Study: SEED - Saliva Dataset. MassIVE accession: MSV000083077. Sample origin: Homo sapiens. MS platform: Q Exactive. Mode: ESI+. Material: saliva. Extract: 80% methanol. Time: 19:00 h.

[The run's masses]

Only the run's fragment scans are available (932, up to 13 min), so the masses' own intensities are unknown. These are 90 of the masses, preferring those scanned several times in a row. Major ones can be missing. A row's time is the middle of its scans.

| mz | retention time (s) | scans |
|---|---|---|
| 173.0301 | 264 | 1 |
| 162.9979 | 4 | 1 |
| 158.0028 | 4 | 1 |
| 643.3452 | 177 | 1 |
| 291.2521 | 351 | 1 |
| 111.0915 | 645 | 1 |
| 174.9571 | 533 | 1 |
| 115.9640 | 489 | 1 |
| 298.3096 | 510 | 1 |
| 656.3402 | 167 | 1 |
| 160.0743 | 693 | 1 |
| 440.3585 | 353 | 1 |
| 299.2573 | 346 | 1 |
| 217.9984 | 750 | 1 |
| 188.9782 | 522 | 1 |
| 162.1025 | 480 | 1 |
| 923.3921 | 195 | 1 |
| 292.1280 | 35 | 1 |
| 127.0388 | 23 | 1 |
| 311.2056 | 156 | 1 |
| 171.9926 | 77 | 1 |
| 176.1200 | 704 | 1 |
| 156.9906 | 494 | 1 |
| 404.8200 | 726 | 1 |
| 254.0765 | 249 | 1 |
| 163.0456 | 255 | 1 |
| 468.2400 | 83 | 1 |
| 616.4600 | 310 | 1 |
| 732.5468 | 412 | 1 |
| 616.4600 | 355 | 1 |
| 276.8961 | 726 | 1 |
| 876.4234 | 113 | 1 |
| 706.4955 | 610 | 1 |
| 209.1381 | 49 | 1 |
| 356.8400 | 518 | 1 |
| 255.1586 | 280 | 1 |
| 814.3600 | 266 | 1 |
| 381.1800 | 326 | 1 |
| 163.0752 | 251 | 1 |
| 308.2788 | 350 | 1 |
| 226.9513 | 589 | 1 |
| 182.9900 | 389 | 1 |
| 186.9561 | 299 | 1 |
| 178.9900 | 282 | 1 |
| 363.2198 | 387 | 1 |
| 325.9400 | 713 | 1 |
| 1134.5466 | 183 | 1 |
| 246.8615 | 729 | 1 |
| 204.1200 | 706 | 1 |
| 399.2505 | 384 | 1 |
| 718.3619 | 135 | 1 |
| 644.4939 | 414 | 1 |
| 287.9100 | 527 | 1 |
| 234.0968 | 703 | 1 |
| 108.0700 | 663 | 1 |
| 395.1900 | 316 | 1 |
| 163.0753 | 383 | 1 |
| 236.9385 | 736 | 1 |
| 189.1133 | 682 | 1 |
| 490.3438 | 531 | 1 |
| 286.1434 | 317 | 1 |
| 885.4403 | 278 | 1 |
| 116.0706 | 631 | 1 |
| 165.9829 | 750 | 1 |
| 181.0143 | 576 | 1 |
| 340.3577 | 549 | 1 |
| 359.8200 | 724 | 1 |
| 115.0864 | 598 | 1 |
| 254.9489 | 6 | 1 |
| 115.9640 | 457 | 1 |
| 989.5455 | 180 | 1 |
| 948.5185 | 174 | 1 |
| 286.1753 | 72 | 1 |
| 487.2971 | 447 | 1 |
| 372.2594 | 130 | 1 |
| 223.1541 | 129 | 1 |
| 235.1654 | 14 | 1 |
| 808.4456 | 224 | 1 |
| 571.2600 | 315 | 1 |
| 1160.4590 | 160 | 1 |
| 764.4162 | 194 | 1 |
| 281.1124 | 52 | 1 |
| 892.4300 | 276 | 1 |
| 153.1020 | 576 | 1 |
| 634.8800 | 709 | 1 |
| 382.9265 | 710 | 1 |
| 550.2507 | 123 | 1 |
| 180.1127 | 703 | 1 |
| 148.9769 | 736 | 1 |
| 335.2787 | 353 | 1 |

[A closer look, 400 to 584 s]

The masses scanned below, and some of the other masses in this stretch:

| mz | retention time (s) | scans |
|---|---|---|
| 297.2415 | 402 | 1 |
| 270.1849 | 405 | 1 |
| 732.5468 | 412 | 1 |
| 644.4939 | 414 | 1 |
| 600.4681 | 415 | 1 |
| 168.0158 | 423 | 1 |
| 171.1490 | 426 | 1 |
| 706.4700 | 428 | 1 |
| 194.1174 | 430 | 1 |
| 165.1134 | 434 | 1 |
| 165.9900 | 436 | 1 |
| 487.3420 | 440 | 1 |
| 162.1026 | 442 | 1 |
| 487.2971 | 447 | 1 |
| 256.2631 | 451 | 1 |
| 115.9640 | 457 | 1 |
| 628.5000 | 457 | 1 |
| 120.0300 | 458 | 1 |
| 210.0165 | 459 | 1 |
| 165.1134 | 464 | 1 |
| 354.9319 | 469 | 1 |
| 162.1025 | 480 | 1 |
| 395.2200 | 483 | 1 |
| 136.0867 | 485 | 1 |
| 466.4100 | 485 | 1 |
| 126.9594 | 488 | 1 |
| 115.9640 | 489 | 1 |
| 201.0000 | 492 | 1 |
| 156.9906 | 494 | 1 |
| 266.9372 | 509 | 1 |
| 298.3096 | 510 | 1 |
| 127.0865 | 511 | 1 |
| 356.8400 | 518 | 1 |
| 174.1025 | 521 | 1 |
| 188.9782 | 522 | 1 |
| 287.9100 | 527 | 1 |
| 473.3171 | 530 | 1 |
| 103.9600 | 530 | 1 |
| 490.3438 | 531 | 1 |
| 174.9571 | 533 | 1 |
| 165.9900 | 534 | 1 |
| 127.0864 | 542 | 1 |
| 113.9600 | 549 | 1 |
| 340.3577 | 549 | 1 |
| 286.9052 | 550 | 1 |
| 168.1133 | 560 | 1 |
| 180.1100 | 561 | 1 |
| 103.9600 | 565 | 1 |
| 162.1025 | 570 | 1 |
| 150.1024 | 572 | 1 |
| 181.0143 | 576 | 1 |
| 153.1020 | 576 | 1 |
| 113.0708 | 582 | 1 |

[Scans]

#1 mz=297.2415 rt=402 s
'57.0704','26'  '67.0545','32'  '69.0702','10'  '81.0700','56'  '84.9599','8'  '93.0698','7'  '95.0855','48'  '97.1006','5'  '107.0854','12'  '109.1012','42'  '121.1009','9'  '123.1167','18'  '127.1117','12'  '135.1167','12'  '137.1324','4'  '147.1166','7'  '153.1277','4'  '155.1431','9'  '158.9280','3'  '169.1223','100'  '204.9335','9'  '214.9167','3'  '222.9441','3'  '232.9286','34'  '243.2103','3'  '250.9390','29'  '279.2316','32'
The ion is C18H33O3+.
Peaks:
- 57.0704 C4H9+
- 67.0545 C5H7+
- 69.0702 C5H9+
- 81.0700 C6H9+
- 93.0698 C7H9+
- 95.0855 C7H11+
- 97.1006 C7H13+
- 107.0854 C8H11+ (loss of C10H22O3)
- 109.1012 C8H13+ (loss of C10H20O3)
- 121.1009 C9H13+ (loss of C9H20O3)
- 123.1167 C9H15+ (loss of C9H18O3)
- 127.1117 C8H15O+ (loss of C10H18O2)
- 135.1167 C10H15+ (loss of C8H18O3)
- 147.1166 C11H15+
- 155.1431 C10H19O+ (loss of C8H14O2)
- 169.1223 C10H17O2+ (loss of C8H16O)
- 279.2316 C18H31O2+ (loss of H2O)

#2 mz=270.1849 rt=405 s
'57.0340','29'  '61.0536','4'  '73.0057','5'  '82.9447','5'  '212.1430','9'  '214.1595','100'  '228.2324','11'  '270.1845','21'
Likely formula C18H23NO ([M+H]+, ion C18H24NO+).
Peaks:
- 57.0340 C3H5O+
- 212.1430 C15H18N+ (loss of C3H6O)
- 214.1595 C15H20N+ (loss of C3H4O)
- 270.1845 C18H24NO+ (precursor)

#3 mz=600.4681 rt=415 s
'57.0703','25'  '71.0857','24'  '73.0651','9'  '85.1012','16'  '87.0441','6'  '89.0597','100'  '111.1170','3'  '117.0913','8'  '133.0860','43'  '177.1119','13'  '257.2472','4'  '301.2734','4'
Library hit: Polidocanol; C30H62O10; [M+NH4]+; C(COCCOCCOCCO)OCCOCCOCCOCCOCCOCCCCCCCCCCCC. The spectrum does not place double bonds or branches.
Peaks:
- 57.0703 C4H9+
- 71.0857 C5H11+
- 73.0651 C4H9O+
- 85.1012 C6H13+
- 89.0597 C4H9O2+
- 117.0913 C6H13O2+
- 133.0860 C6H13O3+
- 177.1119 C8H17O4+
- 257.2472 C16H33O2+
- 301.2734 C18H37O3+

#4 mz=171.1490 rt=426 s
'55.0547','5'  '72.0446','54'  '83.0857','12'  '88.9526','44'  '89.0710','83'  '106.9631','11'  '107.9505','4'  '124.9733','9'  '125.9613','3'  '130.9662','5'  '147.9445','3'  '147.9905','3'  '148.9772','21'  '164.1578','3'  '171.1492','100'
The ion is C9H19N2O+.
Peaks:
- 55.0547 C4H7+ (loss of C5H12N2O)
- 72.0446 C3H6NO+ (loss of C6H13N)
- 83.0857 C6H11+ (loss of C3H8N2O)
- 89.0710 C3H9N2O+ (loss of C6H10)
- 171.1492 C9H19N2O+ (precursor)
Chance of each structure for C9H18N2O [M+H]+:
- 0.37 3-Cyclohexyl-1,1-dimethylurea, CN(C)C(=O)NC1CCCCC1
- 0.63 something else

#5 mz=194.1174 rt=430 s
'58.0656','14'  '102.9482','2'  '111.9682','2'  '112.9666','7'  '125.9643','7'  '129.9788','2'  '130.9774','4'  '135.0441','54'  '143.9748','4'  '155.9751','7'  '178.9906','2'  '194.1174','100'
The ion is C11H16NO2+.
Peaks:
- 58.0656 C3H8N+ (loss of C8H8O2)
- 135.0441 C8H7O2+ (loss of C3H9N)
- 194.1174 C11H16NO2+ (precursor)

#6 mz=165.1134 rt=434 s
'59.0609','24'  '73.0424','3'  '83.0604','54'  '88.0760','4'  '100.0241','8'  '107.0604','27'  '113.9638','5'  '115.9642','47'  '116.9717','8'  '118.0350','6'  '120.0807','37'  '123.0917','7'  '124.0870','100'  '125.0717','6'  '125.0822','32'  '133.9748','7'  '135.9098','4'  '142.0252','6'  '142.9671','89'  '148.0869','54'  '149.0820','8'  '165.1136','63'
The ion is C8H13N4+.
Peaks:
- 59.0609 C2H7N2+ (loss of C6H6N2)
- 83.0604 C4H7N2+ (loss of C4H6N2)
- 107.0604 C6H7N2+ (loss of C2H6N2)
- 123.0917 C7H11N2+ (loss of CH2N2)
- 124.0870 C6H10N3+ (loss of C2H3N)
- 125.0822 C5H9N4+ (loss of C3H4)
- 148.0869 C8H10N3+ (loss of NH3)
- 149.0820 C7H9N4+ (loss of CH4)
- 165.1136 C8H13N4+ (precursor)

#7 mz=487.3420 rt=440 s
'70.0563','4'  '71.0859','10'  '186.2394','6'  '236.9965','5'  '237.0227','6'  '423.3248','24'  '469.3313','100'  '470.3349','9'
Best ion formula, uncertain: C30H47O5+. A better scan would help confirm this.
Peaks:
- 71.0859 C5H11+
- 423.3248 C29H43O2+ (loss of CH2O2 + H2O)
- 469.3313 C30H45O4+ (loss of H2O)
Chance of each structure for C30H46O5 [M+H]+:
- 0.11 Quillaic acid, CC1(C)CCC2(C(=O)O)C(O)CC3(C)C(=CCC4C5(C)CCC(O)C(C)(C=O)C5CCC43C)C2C1
- 0.89 something else

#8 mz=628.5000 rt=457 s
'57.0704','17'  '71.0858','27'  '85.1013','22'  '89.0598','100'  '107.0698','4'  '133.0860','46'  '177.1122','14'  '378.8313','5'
Likely formula C32H66O10 ([M+NH4]+, ion C32H70NO10+). Likely class: Organooxygen compounds.
Peaks:
- 57.0704 C4H9+
- 71.0858 C5H11+
- 85.1013 C6H13+
- 89.0598 C4H9O2+
- 107.0698 C4H11O3+
- 133.0860 C6H13O3+
- 177.1122 C8H17O4+
Chance of each structure for C32H66O10 [M+NH4]+:
- 0.50 CCCCCCCCCCCCCCOCCOCCOCCOCCOCCOCCOCCOCCOCCO
- 0.50 something else

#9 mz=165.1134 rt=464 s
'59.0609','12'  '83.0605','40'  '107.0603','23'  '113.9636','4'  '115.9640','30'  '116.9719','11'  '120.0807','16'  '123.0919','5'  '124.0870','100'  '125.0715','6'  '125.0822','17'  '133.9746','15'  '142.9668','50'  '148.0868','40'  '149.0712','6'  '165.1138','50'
The ion is C8H13N4+.
Peaks:
- 59.0609 C2H7N2+ (loss of C6H6N2)
- 83.0605 C4H7N2+ (loss of C4H6N2)
- 107.0603 C6H7N2+ (loss of C2H6N2)
- 123.0919 C7H11N2+ (loss of CH2N2)
- 124.0870 C6H10N3+ (loss of C2H3N)
- 125.0822 C5H9N4+ (loss of C3H4)
- 148.0868 C8H10N3+ (loss of NH3)
- 165.1138 C8H13N4+ (precursor)

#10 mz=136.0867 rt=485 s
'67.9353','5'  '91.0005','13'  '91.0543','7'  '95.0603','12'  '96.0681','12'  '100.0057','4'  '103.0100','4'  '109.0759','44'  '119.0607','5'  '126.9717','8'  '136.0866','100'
The ion is C7H10N3+.
Peaks:
- 95.0603 C5H7N2+ (loss of C2H3N)
- 109.0759 C6H9N2+ (loss of HCN)
- 119.0607 C7H7N2+ (loss of NH3)
- 136.0866 C7H10N3+ (precursor)

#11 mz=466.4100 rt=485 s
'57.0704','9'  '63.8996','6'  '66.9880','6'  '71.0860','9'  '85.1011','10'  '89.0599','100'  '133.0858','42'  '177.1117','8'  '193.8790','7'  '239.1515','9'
Likely formula C25H52O6 ([M+NH4]+, ion C25H56NO6+). Likely class: Organooxygen compounds.
Peaks:
- 57.0704 C4H9+
- 71.0860 C5H11+
- 85.1011 C6H13+
Chance of each structure for C25H52O6 [M+NH4]+:
- 0.53 CCCCCCCCCCCCCCCOCCOCCOCCOCCOCCO
- 0.47 something else

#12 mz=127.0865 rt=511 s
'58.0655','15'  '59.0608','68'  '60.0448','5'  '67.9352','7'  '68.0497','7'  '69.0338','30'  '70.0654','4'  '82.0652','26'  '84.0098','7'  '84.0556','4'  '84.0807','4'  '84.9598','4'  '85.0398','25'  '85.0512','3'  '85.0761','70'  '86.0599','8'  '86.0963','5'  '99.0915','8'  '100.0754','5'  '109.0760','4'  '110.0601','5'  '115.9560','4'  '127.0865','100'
The ion is C6H11N2O+.
Peaks:
- 58.0655 C3H8N+ (loss of C3H3NO)
- 59.0608 C2H7N2+ (loss of C4H4O)
- 60.0448 C2H6NO+ (loss of C4H5N)
- 68.0497 C4H6N+ (loss of C2H5NO)
- 69.0338 C4H5O+ (loss of C2H6N2)
- 70.0654 C4H8N+ (loss of C2H3NO)
- 82.0652 C5H8N+ (loss of CH3NO)
- 84.0807 C5H10N+ (loss of HNCO)
- 85.0398 C3H5N2O+ (loss of C3H6)
- 85.0761 C4H9N2+ (loss of C2H2O)
- 86.0599 C4H8NO+ (loss of C2H3N)
- 99.0915 C5H11N2+ (loss of CO)
- 100.0754 C5H10NO+ (loss of HCN)
- 109.0760 C6H9N2+ (loss of H2O)
- 110.0601 C6H8NO+ (loss of NH3)
- 127.0865 C6H11N2O+ (precursor)

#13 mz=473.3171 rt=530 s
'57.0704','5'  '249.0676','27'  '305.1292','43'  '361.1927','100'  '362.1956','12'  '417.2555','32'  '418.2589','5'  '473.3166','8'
Likely formula C29H45O3P ([M+H]+, ion C29H46O3P+). Likely class: Benzene and substituted derivatives.
Peaks:
- 57.0704 C4H9+
- 249.0676 C13H14O3P+
- 305.1292 C17H22O3P+ (loss of C12H24)
- 361.1927 C21H30O3P+ (loss of C8H16)
- 417.2555 C25H38O3P+ (loss of C4H8)
- 473.3166 C29H46O3P+ (precursor)
Chance of each structure for C29H45O3P [M+H]+:
- 0.25 CC(C)(C)c1ccc(OP(C)(=O)Oc2ccc(C(C)(C)C)cc2C(C)(C)C)c(C(C)(C)C)c1
- 0.14 bis(2,4-ditert-butylphenyl) methyl phosphite, COP(Oc1ccc(C(C)(C)C)cc1C(C)(C)C)Oc1ccc(C(C)(C)C)cc1C(C)(C)C
- 0.11 Cc1cc(C(C)(C)C)c(OP(O)Oc2ccc(C(C)(C)C)cc2C(C)(C)C)c(C(C)(C)C)c1
- 0.50 something else

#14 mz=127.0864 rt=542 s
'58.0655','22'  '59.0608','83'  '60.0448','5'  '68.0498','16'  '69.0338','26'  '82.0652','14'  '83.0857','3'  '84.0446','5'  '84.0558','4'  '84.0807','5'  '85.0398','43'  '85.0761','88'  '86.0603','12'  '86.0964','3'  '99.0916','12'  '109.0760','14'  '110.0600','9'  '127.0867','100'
The ion is C6H11N2O+.
Peaks:
- 58.0655 C3H8N+ (loss of C3H3NO)
- 59.0608 C2H7N2+ (loss of C4H4O)
- 60.0448 C2H6NO+ (loss of C4H5N)
- 68.0498 C4H6N+ (loss of C2H5NO)
- 69.0338 C4H5O+ (loss of C2H6N2)
- 82.0652 C5H8N+ (loss of CH3NO)
- 84.0446 C4H6NO+ (loss of C2H5N)
- 84.0807 C5H10N+ (loss of HNCO)
- 85.0398 C3H5N2O+ (loss of C3H6)
- 85.0761 C4H9N2+ (loss of C2H2O)
- 86.0603 C4H8NO+ (loss of C2H3N)
- 99.0916 C5H11N2+ (loss of CO)
- 109.0760 C6H9N2+ (loss of H2O)
- 110.0600 C6H8NO+ (loss of NH3)
- 127.0867 C6H11N2O+ (precursor)

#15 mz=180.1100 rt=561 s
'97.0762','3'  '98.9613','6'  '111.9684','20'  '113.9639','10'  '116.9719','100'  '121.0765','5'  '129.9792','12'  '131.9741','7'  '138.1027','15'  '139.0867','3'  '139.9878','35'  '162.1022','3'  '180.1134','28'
Small ions: 138.1027 C7H12N3+.

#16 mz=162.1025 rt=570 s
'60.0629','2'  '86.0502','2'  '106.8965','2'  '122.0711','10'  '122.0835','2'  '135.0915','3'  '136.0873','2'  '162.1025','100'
The ion is C9H12N3+.
Peaks:
- 122.0711 C6H8N3+ (loss of C3H4)
- 122.0835 C7H10N2+•
- 135.0915 C8H11N2+ (loss of HCN)
- 136.0873 C7H10N3+ (loss of C2H2)
- 162.1025 C9H12N3+ (precursor)

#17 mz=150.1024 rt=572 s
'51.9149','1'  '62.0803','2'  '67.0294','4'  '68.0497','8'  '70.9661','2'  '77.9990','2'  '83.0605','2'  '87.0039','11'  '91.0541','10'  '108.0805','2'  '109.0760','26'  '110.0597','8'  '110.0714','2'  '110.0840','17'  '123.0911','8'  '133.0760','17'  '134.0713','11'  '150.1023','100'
The ion is C8H12N3+.
Peaks:
- 67.0294 C3H3N2+ (loss of C5H9N)
- 68.0497 C4H6N+ (loss of C4H6N2)
- 83.0605 C4H7N2+ (loss of C4H5N)
- 91.0541 C7H7+ (loss of CH5N3)
- 108.0805 C7H10N+ (loss of CH2N2)
- 109.0760 C6H9N2+ (loss of C2H3N)
- 110.0714 C5H8N3+ (loss of C3H4)
- 123.0911 C7H11N2+ (loss of HCN)
- 133.0760 C8H9N2+ (loss of NH3)
- 134.0713 C7H8N3+ (loss of CH4)
- 150.1023 C8H12N3+ (precursor)

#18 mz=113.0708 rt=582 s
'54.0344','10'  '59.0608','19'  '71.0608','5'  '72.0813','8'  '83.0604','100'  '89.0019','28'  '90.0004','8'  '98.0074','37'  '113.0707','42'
Likely formula C5H8N2O ([M+H]+, ion C5H9N2O+).
Peaks:
- 54.0344 C3H4N+ (loss of C2H5NO)
- 59.0608 C2H7N2+ (loss of C3H2O)
- 71.0608 C3H7N2+ (loss of C2H2O)
- 83.0604 C4H7N2+ (loss of CH2O)
- 113.0707 C5H9N2O+ (precursor)

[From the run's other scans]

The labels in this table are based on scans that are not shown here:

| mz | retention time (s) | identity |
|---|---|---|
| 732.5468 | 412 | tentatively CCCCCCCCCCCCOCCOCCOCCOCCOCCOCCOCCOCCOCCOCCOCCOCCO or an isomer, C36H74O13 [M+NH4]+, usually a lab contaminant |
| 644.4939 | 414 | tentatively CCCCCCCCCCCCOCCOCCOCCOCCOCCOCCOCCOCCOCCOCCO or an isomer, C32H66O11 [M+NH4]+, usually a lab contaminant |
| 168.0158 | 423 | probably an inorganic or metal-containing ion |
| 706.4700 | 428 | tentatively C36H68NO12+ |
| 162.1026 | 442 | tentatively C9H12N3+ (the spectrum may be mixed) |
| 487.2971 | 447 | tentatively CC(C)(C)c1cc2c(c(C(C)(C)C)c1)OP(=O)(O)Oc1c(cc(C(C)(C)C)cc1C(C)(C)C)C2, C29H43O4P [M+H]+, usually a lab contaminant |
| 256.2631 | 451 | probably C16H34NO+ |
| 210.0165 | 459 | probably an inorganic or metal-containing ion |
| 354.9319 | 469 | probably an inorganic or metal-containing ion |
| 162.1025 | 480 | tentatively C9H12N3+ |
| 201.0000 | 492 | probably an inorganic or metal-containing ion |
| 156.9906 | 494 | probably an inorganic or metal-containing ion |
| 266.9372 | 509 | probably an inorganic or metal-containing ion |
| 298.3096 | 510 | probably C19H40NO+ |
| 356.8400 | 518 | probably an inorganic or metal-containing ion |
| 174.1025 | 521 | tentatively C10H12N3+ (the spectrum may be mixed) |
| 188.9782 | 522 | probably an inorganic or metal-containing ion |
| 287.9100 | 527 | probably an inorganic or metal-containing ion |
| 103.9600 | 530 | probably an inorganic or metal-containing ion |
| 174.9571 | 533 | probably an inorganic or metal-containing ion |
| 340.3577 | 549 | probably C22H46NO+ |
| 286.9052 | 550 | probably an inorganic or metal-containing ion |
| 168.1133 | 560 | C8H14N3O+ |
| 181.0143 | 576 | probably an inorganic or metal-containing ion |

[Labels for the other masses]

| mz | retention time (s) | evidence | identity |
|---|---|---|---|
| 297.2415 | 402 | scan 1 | C18H33O3+ |
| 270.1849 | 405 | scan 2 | probably C18H23NO [M+H]+ |
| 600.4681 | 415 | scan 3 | putatively Polidocanol or an isomer, C30H62O10 [M+NH4]+, usually a lab contaminant |
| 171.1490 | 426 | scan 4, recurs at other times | C9H19N2O+ (perhaps background, or a peak's tail) |
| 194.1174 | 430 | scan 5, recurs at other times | C11H16NO2+ (perhaps background, or a peak's tail) |
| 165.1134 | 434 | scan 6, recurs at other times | C8H13N4+ (perhaps background, or a peak's tail) |
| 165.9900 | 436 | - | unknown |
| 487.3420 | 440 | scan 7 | tentatively C30H47O5+ |
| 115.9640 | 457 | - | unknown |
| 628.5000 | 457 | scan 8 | probably C32H66O10 [M+NH4]+ |
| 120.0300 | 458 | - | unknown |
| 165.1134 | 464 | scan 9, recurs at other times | C8H13N4+ (perhaps background, or a peak's tail) |
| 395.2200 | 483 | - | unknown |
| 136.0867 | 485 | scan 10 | C7H10N3+ |
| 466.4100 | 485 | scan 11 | probably C25H52O6 [M+NH4]+ |
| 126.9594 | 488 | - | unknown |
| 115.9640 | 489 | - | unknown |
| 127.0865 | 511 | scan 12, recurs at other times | C6H11N2O+ (perhaps background, or a peak's tail) |
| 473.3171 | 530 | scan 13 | probably C29H45O3P [M+H]+ |
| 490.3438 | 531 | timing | probably [M+NH4]+ of the molecule that gives 473.3171 (C29H45O3P) |
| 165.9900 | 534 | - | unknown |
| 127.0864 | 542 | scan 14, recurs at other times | C6H11N2O+ (perhaps background, or a peak's tail) |
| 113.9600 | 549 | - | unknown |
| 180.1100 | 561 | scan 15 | unknown |
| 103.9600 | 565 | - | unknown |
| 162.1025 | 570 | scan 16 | C9H12N3+ |
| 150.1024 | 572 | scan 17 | C8H12N3+ |
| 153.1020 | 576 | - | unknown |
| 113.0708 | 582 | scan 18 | probably C5H8N2O [M+H]+ |

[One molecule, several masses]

- At 530 s, 2 masses probably come from one molecule, C29H45O3P: 473.3171 [M+H]+ and 490.3438 [M+NH4]+.